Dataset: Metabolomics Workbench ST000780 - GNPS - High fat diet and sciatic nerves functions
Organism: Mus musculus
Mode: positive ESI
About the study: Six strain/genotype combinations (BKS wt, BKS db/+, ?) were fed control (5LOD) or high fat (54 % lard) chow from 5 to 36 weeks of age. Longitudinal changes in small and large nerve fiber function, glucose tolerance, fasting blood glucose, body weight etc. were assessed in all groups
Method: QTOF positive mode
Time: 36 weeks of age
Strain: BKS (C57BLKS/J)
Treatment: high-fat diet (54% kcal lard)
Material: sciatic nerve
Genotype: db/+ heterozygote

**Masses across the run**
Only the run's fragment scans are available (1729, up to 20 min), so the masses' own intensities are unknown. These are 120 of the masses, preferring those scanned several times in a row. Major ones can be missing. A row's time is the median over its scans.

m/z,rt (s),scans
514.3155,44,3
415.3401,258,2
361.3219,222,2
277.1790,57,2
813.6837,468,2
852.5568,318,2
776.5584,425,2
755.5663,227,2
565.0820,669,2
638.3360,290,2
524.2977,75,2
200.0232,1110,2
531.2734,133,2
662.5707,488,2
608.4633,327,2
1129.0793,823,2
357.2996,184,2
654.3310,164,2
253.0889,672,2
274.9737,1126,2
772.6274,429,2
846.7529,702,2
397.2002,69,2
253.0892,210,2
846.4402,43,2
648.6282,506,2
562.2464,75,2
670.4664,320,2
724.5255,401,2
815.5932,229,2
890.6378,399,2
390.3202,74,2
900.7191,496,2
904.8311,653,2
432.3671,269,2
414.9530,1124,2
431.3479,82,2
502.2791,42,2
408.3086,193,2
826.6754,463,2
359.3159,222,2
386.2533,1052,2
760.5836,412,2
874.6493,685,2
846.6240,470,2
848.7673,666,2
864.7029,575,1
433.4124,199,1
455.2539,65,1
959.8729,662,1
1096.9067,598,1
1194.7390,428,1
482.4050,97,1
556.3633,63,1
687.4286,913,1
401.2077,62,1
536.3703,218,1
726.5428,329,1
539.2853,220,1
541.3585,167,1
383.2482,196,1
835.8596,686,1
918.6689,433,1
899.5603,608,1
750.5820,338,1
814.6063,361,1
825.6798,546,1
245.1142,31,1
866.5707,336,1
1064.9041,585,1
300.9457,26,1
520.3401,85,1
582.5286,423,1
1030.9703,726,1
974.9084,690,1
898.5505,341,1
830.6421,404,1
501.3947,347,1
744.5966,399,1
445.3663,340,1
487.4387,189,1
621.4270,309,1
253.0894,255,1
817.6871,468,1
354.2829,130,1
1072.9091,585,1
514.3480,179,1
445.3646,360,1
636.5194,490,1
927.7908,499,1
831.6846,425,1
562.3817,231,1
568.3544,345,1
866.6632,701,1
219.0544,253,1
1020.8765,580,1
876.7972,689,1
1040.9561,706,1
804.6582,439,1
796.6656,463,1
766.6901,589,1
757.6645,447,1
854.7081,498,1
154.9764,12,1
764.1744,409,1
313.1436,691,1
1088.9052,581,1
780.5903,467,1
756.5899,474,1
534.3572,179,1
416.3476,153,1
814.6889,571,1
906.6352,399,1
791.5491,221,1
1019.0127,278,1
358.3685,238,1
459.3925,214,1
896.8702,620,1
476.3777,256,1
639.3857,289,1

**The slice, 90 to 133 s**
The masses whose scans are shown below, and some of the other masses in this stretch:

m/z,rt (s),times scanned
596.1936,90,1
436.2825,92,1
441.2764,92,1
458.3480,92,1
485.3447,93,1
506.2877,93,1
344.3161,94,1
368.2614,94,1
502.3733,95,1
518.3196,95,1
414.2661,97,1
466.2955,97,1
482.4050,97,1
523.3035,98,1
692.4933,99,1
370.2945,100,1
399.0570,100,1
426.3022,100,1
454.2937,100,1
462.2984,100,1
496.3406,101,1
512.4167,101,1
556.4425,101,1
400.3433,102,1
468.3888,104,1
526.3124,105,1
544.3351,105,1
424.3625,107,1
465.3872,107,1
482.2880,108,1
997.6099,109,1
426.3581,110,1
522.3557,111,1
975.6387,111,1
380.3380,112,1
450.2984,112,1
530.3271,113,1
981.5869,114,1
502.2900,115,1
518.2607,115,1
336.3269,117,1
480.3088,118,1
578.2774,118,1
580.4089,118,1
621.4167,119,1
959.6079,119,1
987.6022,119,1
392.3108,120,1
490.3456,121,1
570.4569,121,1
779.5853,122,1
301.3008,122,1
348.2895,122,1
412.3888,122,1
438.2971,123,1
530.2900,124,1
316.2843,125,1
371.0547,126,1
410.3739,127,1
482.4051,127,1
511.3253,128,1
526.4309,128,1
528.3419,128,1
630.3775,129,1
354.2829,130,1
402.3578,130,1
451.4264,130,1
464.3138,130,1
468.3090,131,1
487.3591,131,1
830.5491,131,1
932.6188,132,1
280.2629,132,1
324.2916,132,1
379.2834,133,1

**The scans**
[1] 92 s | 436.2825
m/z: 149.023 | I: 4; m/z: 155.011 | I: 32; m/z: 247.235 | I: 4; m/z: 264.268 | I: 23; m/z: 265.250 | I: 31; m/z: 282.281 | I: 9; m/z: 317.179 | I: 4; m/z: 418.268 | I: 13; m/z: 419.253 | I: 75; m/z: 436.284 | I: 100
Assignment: The ion is C21H43NO6P+.

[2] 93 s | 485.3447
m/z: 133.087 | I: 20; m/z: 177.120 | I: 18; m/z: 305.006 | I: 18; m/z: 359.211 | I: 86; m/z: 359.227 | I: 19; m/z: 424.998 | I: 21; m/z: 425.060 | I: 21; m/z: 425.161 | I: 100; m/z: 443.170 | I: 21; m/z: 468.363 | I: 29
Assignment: Tentative composition C27H49O7+. Another ion of the same compound would help confirm this.

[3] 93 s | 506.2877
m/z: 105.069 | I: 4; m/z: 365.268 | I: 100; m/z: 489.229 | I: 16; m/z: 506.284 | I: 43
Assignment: Tentative composition C24H45NO8P+. Likely class: Glycerophospholipids.
Peaks:
105.069 C8H9+
365.268 C22H37O4+
506.284 C24H45NO8P+ precursor

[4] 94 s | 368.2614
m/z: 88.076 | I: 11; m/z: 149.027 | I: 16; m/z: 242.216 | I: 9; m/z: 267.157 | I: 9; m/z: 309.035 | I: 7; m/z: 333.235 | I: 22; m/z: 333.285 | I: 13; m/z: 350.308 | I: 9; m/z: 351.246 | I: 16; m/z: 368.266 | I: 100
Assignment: Low-mass fragments fit 88.076 C4H10NO+.

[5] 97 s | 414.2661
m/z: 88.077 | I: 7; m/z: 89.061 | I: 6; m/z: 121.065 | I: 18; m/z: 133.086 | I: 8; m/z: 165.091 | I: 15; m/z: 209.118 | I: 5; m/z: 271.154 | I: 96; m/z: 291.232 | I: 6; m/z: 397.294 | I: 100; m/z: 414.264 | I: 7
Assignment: Low-mass fragments fit 89.061 C4H9O2+, 88.077 C4H10NO+.

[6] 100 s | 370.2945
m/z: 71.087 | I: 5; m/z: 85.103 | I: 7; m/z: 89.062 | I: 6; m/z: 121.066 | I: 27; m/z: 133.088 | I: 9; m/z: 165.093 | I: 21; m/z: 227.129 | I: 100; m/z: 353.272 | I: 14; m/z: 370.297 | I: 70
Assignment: Likely formula C21H36O4 ([M+NH4]+, ion C21H40NO4+). Likely class: Phenol ethers. This scan alone may not settle the call.
Peaks:
121.066 C8H9O+
227.129 C12H19O4+
370.297 C21H40NO4+ precursor
Possible structures for C21H36O4 [M+NH4]+ (probability):
CCCCCCC(C)(C)c1ccc(OCCOCCOCCO)cc1 0.26
not listed 0.74

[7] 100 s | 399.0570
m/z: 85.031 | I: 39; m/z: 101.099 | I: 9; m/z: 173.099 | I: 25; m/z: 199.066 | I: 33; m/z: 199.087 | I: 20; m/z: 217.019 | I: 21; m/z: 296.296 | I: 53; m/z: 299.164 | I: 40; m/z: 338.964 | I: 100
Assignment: Reads as inorganic or metal-containing ion. This scan alone may not settle the call.

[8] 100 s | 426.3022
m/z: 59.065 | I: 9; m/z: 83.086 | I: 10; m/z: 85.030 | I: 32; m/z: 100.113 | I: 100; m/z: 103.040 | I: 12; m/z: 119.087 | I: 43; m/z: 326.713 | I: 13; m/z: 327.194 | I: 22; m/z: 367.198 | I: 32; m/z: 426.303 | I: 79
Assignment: Tentative composition C27H40NO3+.
Peaks:
83.086 C6H11+
85.030 C4H5O2+
100.113 C6H14N+
103.040 C4H7O3+
119.087 C9H11+
426.303 C27H40NO3+ precursor

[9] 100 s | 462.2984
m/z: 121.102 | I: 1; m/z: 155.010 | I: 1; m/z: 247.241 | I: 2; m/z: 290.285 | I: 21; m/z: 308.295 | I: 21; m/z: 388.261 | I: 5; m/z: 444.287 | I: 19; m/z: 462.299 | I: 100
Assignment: Tentatively the lipid LPE O-18:3 (C23H44NO6P, [M+H]+). Another ion of the same compound would help confirm this.
Peaks:
121.102 C9H13+
155.010 C3H8O5P+
247.241 C18H31+
290.285 C20H36N+
308.295 C20H38NO+
388.261 C20H39NO4P+
444.287 C23H43NO5P+
462.299 C23H45NO6P+ precursor

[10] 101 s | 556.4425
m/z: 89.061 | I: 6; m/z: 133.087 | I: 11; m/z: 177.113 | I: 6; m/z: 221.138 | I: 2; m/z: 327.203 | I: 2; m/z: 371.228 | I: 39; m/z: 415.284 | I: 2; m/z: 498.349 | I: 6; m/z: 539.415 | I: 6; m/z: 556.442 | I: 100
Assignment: Likely Octaethylene glycol monododecyl ether, CCCCCCCCCCCCOCCOCCOCCOCCOCCOCCOCCOCCO or a close isomer (C28H58O9, [M+NH4]+). Likely class: Organooxygen compounds.
Peaks:
89.061 C4H9O2+
133.087 C6H13O3+
177.113 C8H17O4+
221.138 C10H21O5+
327.203 C14H31O8+
371.228 C16H35O9+
539.415 C28H59O9+
556.442 C28H62NO9+ precursor

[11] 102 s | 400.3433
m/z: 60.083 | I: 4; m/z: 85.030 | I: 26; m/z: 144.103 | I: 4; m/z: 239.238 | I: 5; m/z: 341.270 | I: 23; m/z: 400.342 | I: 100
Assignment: Tentative composition C23H46NO4+. Likely class: Fatty Acyls. This scan alone may not settle the call.
Peaks:
144.103 C7H14NO2+
239.238 C16H31O+
341.270 C20H37O4+
400.342 C23H46NO4+ precursor

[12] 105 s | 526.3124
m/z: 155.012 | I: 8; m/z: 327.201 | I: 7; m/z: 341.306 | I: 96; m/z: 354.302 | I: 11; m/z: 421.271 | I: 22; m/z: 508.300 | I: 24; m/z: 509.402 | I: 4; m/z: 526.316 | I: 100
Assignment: Tentatively the lipid LPS 18:0 (C24H48NO9P, [M+H]+).
Peaks:
155.012 C3H8O5P+
341.306 C21H41O3+
354.302 C21H40NO3+
421.271 C21H42O6P+
526.316 C24H49NO9P+ precursor

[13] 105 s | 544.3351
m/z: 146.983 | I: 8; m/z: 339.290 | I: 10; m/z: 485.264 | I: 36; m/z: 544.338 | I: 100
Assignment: Likely formula C26H52NO7P ([M+Na]+, ion C26H52NNaO7P+). Likely class: Glycerophospholipids.
Peaks:
146.983 C2H5NaO4P+
339.290 C21H39O3+
485.264 C23H43NaO7P+
544.338 C26H52NNaO7P+ precursor

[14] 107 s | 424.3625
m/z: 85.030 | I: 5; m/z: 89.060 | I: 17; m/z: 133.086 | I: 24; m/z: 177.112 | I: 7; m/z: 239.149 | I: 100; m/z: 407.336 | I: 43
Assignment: Likely Laureth-5, CCCCCCCCCCCCOCCOCCOCCOCCOCCO or a close isomer (C22H46O6, [M+NH4]+). Likely class: Organooxygen compounds.
Peaks:
239.149 C10H23O6+
407.336 C22H47O6+

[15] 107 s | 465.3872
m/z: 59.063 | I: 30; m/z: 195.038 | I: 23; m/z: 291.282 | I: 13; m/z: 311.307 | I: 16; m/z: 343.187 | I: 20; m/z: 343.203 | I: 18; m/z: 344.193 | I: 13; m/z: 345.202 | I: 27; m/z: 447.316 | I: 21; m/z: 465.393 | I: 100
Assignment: Tentative composition C24H53N2O6+. Another ion of the same compound would help confirm this.

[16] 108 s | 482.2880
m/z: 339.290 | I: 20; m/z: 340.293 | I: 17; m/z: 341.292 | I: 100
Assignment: Likely the lipid PE 17:0 (C22H44NO8P, [M+H]+). This scan alone may not settle the call.
Peaks:
339.290 C21H39O3+

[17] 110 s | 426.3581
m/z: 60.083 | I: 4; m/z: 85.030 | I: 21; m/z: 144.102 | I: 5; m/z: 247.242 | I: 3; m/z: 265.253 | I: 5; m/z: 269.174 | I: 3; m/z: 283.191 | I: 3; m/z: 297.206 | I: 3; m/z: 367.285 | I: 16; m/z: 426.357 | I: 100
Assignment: CAR 18:1, C25H47NO4, [M+H]+; acylcarnitine by its class-specific fragments. Double-bond position and branching are not determined.
Peaks:
144.102 C7H14NO2+
247.242 C18H31+
265.253 C18H33O+
269.174 C15H25O4+
283.191 C16H27O4+
297.206 C17H29O4+
367.285 C22H39O4+
426.357 C25H48NO4+ precursor

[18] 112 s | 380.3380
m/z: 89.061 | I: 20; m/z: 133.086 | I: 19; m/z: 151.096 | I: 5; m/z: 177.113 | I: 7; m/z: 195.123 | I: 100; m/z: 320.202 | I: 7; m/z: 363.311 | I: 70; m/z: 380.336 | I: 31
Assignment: Likely 3,6,9,12-Tetraoxatetracosan-1-ol, CCCCCCCCCCCCOCCOCCOCCOCCO or a close isomer (C20H42O5, [M+NH4]+).
Peaks:
151.096 C6H15O4+
195.123 C8H19O5+
363.311 C20H43O5+
380.336 C20H46NO5+ precursor

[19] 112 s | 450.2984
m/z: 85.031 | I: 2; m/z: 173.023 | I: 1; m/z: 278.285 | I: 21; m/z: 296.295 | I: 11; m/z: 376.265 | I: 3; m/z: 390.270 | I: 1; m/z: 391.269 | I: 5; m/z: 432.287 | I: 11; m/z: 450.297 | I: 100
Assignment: Tentative composition C22H45NO6P+.
Peaks:
278.285 C19H36N+
296.295 C19H38NO+
432.287 C22H43NO5P+
450.297 C22H45NO6P+ precursor

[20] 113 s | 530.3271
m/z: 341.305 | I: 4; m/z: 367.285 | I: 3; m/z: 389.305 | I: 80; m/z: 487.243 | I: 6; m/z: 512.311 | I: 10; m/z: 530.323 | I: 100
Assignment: Likely the lipid LPE 22:4 (C27H48NO7P, [M+H]+).
Peaks:
341.305 C21H41O3+
367.285 C22H39O4+
389.305 C25H41O3+
512.311 C27H47NO6P+
530.323 C27H49NO7P+ precursor

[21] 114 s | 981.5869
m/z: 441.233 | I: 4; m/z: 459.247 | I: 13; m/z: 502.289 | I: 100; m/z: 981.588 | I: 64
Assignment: Tentative composition C46H92N2NaO14P2+. Likely class: Glycerophospholipids.

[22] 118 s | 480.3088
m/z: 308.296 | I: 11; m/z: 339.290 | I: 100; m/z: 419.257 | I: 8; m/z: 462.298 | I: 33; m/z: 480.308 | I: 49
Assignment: [M+H]+ of LPE 18:1, C23H46NO7P (rule-based lipid annotation).
Peaks:
308.296 C20H38NO+
339.290 C21H39O3+
419.257 C21H40O6P+
462.298 C23H45NO6P+
480.308 C23H47NO7P+ precursor

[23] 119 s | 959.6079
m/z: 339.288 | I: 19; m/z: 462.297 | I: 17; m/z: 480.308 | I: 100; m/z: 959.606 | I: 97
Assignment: Elutes with scan 22, and together they fit one molecule, C23H46NO7P, as [M+H]+ there and [2M+H]+ here. That would make the ion C46H93N2O14P2+.
Peaks:
339.288 C21H39O3+
462.297 C23H45NO6P+
480.308 C23H47NO7P+
959.606 C46H93N2O14P2+ precursor

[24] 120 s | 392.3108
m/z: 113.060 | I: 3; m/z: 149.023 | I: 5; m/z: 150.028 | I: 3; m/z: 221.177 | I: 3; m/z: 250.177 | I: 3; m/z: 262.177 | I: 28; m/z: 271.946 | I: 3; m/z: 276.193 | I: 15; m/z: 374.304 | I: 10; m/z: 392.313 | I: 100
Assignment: Candidate ion formulas, none certain: C19H42N3O5+, score 0.18.

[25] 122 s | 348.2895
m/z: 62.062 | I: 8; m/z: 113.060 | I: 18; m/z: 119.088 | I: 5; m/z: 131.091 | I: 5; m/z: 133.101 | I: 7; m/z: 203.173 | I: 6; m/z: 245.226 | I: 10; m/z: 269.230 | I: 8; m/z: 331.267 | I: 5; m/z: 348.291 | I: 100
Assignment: The ion is C22H38NO2+.

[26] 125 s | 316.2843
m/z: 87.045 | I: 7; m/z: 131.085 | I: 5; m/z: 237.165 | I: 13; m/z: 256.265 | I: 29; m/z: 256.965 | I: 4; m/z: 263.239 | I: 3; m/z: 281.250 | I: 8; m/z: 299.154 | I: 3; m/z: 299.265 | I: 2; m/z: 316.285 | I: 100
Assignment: Likely formula C18H37NO3 ([M+H]+, ion C18H38NO3+).
Peaks:
87.045 C4H7O2+
131.085 C10H11+
256.265 C16H34NO+
263.239 C18H31O+
281.250 C18H33O2+
316.285 C18H38NO3+ precursor
Possible structures for C18H37NO3 [M+H]+ (probability):
2-[dodecyl(2-hydroxyethyl)amino]ethyl acetate, CCCCCCCCCCCCN(CCO)CCOC(C)=O 0.45
not listed 0.55

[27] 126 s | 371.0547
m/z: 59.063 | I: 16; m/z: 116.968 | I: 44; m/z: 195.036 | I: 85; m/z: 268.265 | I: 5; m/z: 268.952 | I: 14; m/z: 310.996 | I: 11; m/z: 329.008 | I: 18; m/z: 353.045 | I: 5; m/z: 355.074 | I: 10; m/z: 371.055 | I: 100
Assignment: Reads as metal adduct ion.

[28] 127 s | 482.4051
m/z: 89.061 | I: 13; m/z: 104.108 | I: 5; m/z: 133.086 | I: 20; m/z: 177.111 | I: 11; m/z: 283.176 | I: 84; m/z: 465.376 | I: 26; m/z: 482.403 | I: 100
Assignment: Likely formula C25H52O7 ([M+NH4]+, ion C25H56NO7+). Likely class: Organooxygen compounds.
Peaks:
283.176 C12H27O7+
465.376 C25H53O7+
482.403 C25H56NO7+ precursor
Possible structures for C25H52O7 [M+NH4]+ (probability):
CCCCCCCCCCCCCOCCOCCOCCOCCOCCOCCO 0.20
CCCCCCCCCCCC(C)OCCOCCOCCOCCOCCOCCO (in silico) 0.10
not listed 0.70

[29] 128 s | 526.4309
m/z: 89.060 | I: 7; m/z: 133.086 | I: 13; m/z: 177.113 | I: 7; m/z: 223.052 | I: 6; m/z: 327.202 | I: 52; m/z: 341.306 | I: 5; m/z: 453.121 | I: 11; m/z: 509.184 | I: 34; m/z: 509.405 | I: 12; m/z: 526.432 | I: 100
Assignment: Likely formula C27H56O8 ([M+NH4]+, ion C27H60NO8+). Likely class: Organooxygen compounds.
Peaks:
327.202 C14H31O8+
509.405 C27H57O8+
526.432 C27H60NO8+ precursor

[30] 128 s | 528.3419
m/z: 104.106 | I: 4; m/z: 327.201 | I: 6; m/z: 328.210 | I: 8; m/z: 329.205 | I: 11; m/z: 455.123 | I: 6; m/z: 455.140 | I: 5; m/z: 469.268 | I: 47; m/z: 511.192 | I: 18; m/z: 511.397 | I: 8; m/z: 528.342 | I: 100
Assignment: Tentative composition C26H52NNaO6P+.

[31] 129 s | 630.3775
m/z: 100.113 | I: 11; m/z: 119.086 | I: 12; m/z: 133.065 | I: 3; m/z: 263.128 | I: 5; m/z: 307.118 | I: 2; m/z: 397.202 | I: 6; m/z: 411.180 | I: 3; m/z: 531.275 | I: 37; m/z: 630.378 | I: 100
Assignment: Low-mass fragments fit 119.086 C9H11+, 100.113 C6H14N+. Candidate ion formulas, none certain: C39H52NO6+, score 0.21.

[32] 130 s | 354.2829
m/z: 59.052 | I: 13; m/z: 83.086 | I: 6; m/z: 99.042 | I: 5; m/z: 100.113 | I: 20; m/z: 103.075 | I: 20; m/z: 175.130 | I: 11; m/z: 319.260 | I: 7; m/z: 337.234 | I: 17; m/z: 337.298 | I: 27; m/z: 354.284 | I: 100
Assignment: Low-mass fragments fit 100.113 C6H14N+, 83.086 C6H11+.

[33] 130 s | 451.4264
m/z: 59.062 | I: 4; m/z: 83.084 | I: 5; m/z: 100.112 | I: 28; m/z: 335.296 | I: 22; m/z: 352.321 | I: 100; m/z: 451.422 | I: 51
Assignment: Candidate ion formulas, none certain: C28H55N2O2+, score 0.56. The first would be C28H54N2O2 as [M+H]+. If C28H55N2O2+: fragments: 352.321 C22H42NO2+, 335.296 C22H39O2+, 100.112 C6H14N+.

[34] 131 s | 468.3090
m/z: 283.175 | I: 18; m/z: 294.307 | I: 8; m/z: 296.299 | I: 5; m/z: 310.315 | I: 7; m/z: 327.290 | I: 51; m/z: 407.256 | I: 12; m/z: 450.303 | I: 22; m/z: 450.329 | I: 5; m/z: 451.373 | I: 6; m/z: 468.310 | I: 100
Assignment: [M+H]+ of LPE 17:0, C22H46NO7P (rule-based lipid annotation).
Peaks:
327.290 C20H39O3+
407.256 C20H40O6P+
468.310 C22H47NO7P+ precursor

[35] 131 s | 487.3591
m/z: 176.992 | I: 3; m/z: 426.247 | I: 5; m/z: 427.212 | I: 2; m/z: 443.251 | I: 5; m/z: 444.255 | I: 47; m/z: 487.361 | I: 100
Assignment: Elutes with scan 28, and together they fit one molecule, C25H52O7, as [M+NH4]+ there and [M+Na]+ here. The ion is then C25H52NaO7+.

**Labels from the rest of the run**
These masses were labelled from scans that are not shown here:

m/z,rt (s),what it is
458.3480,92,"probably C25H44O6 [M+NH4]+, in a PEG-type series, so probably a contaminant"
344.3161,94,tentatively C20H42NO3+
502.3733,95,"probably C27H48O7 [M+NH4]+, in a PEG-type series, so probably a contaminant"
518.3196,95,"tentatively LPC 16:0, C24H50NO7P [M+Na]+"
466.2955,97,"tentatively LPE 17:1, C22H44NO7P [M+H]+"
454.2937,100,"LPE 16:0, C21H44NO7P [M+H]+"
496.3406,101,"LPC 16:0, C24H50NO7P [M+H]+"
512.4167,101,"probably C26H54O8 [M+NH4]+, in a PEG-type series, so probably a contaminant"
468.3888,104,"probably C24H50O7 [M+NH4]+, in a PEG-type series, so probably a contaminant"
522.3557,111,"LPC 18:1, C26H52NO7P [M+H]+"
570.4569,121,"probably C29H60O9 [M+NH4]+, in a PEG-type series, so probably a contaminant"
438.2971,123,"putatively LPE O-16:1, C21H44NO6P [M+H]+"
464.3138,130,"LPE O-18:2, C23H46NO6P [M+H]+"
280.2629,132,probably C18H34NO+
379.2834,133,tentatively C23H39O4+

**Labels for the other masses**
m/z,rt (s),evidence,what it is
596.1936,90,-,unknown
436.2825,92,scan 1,probably C21H43NO6P+
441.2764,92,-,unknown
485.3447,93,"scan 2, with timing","probably [M+H]+ of the molecule that gives 502.3733 (C27H48O7), in a PEG-type series, so probably a contaminant"
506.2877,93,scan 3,tentatively C24H45NO8P+
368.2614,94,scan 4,unknown
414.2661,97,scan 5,unknown
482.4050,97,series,"probably an ethoxylated polymer, one of a series with steps of C2H4O"
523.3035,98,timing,"probably [M+K]+ of the molecule that gives 502.3733 (C27H48O7), in a PEG-type series, so probably a contaminant"
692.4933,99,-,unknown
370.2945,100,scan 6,"probably C21H36O4 [M+NH4]+, in a PEG-type series, so probably a contaminant"
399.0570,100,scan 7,probably an inorganic or metal-containing ion
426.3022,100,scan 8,tentatively C27H40NO3+
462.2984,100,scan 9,"tentatively LPE O-18:3, C23H44NO6P [M+H]+"
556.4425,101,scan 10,"likely Octaethylene glycol monododecyl ether or an isomer, C28H58O9 [M+NH4]+, usually a lab contaminant"
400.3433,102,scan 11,tentatively C23H46NO4+
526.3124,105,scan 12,"tentatively LPS 18:0, C24H48NO9P [M+H]+"
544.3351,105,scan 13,probably C26H52NO7P [M+Na]+
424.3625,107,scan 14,"likely Laureth-5 or an isomer, C22H46O6 [M+NH4]+, usually a lab contaminant"
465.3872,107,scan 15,tentatively C24H53N2O6+
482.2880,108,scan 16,"likely PE 17:0, C22H44NO8P [M+H]+"
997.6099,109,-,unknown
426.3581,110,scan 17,"CAR 18:1, C25H47NO4 [M+H]+"
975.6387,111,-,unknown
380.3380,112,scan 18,"likely 3,6,9,12-Tetraoxatetracosan-1-ol or an isomer, C20H42O5 [M+NH4]+, usually a lab contaminant"
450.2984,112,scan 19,tentatively C22H45NO6P+
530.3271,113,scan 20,"likely LPE 22:4, C27H48NO7P [M+H]+"
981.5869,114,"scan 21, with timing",probably [2M+Na]+ of the molecule that gives 480.3088 (LPE 18:1)
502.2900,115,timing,probably [M+Na]+ of the molecule that gives 480.3088 (LPE 18:1)
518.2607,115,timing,probably [M+K]+ of the molecule that gives 480.3088 (LPE 18:1)
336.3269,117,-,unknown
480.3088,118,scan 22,"LPE 18:1, C23H46NO7P [M+H]+"
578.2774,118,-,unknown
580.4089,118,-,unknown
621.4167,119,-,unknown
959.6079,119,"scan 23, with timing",probably [2M+H]+ of the molecule that gives 480.3088 (LPE 18:1)
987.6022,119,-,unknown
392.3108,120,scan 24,unknown
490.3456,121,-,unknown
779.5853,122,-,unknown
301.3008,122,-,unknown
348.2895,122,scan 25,probably C22H38NO2+
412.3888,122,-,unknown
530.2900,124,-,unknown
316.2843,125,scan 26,probably C18H37NO3 [M+H]+
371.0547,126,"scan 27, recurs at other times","probably a metal adduct ion (perhaps background, or a peak's tail)"
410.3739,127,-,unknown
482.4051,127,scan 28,"probably C25H52O7 [M+NH4]+, in a PEG-type series, so probably a contaminant"
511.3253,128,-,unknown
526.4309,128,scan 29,"probably C27H56O8 [M+NH4]+, in a PEG-type series, so probably a contaminant"
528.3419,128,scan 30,tentatively C26H52NNaO6P+
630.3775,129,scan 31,unknown
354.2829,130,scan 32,unknown
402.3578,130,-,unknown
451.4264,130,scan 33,unknown
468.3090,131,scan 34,"LPE 17:0, C22H46NO7P [M+H]+"
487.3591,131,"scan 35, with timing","probably [M+Na]+ of the molecule that gives 482.4051 (C25H52O7), in a PEG-type series, so probably a contaminant"
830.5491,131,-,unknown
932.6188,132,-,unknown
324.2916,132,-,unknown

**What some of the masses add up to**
- At 95 s, 3 masses probably come from one molecule, C27H48O7, in a PEG-type series, so probably a contaminant: 502.3733 [M+NH4]+, 485.3447 [M+H]+ and 523.3035 [M+K]+.
- At 118 s, 5 masses probably come from one molecule, LPE 18:1 (C23H46NO7P): 480.3088 [M+H]+, 502.2900 [M+Na]+, 518.2607 [M+K]+, 959.6079 [2M+H]+ and 981.5869 [2M+Na]+.
- At 127 s, 2 masses probably come from one molecule, C25H52O7, in a PEG-type series, so probably a contaminant: 482.4051 [M+NH4]+ and 487.3591 [M+Na]+.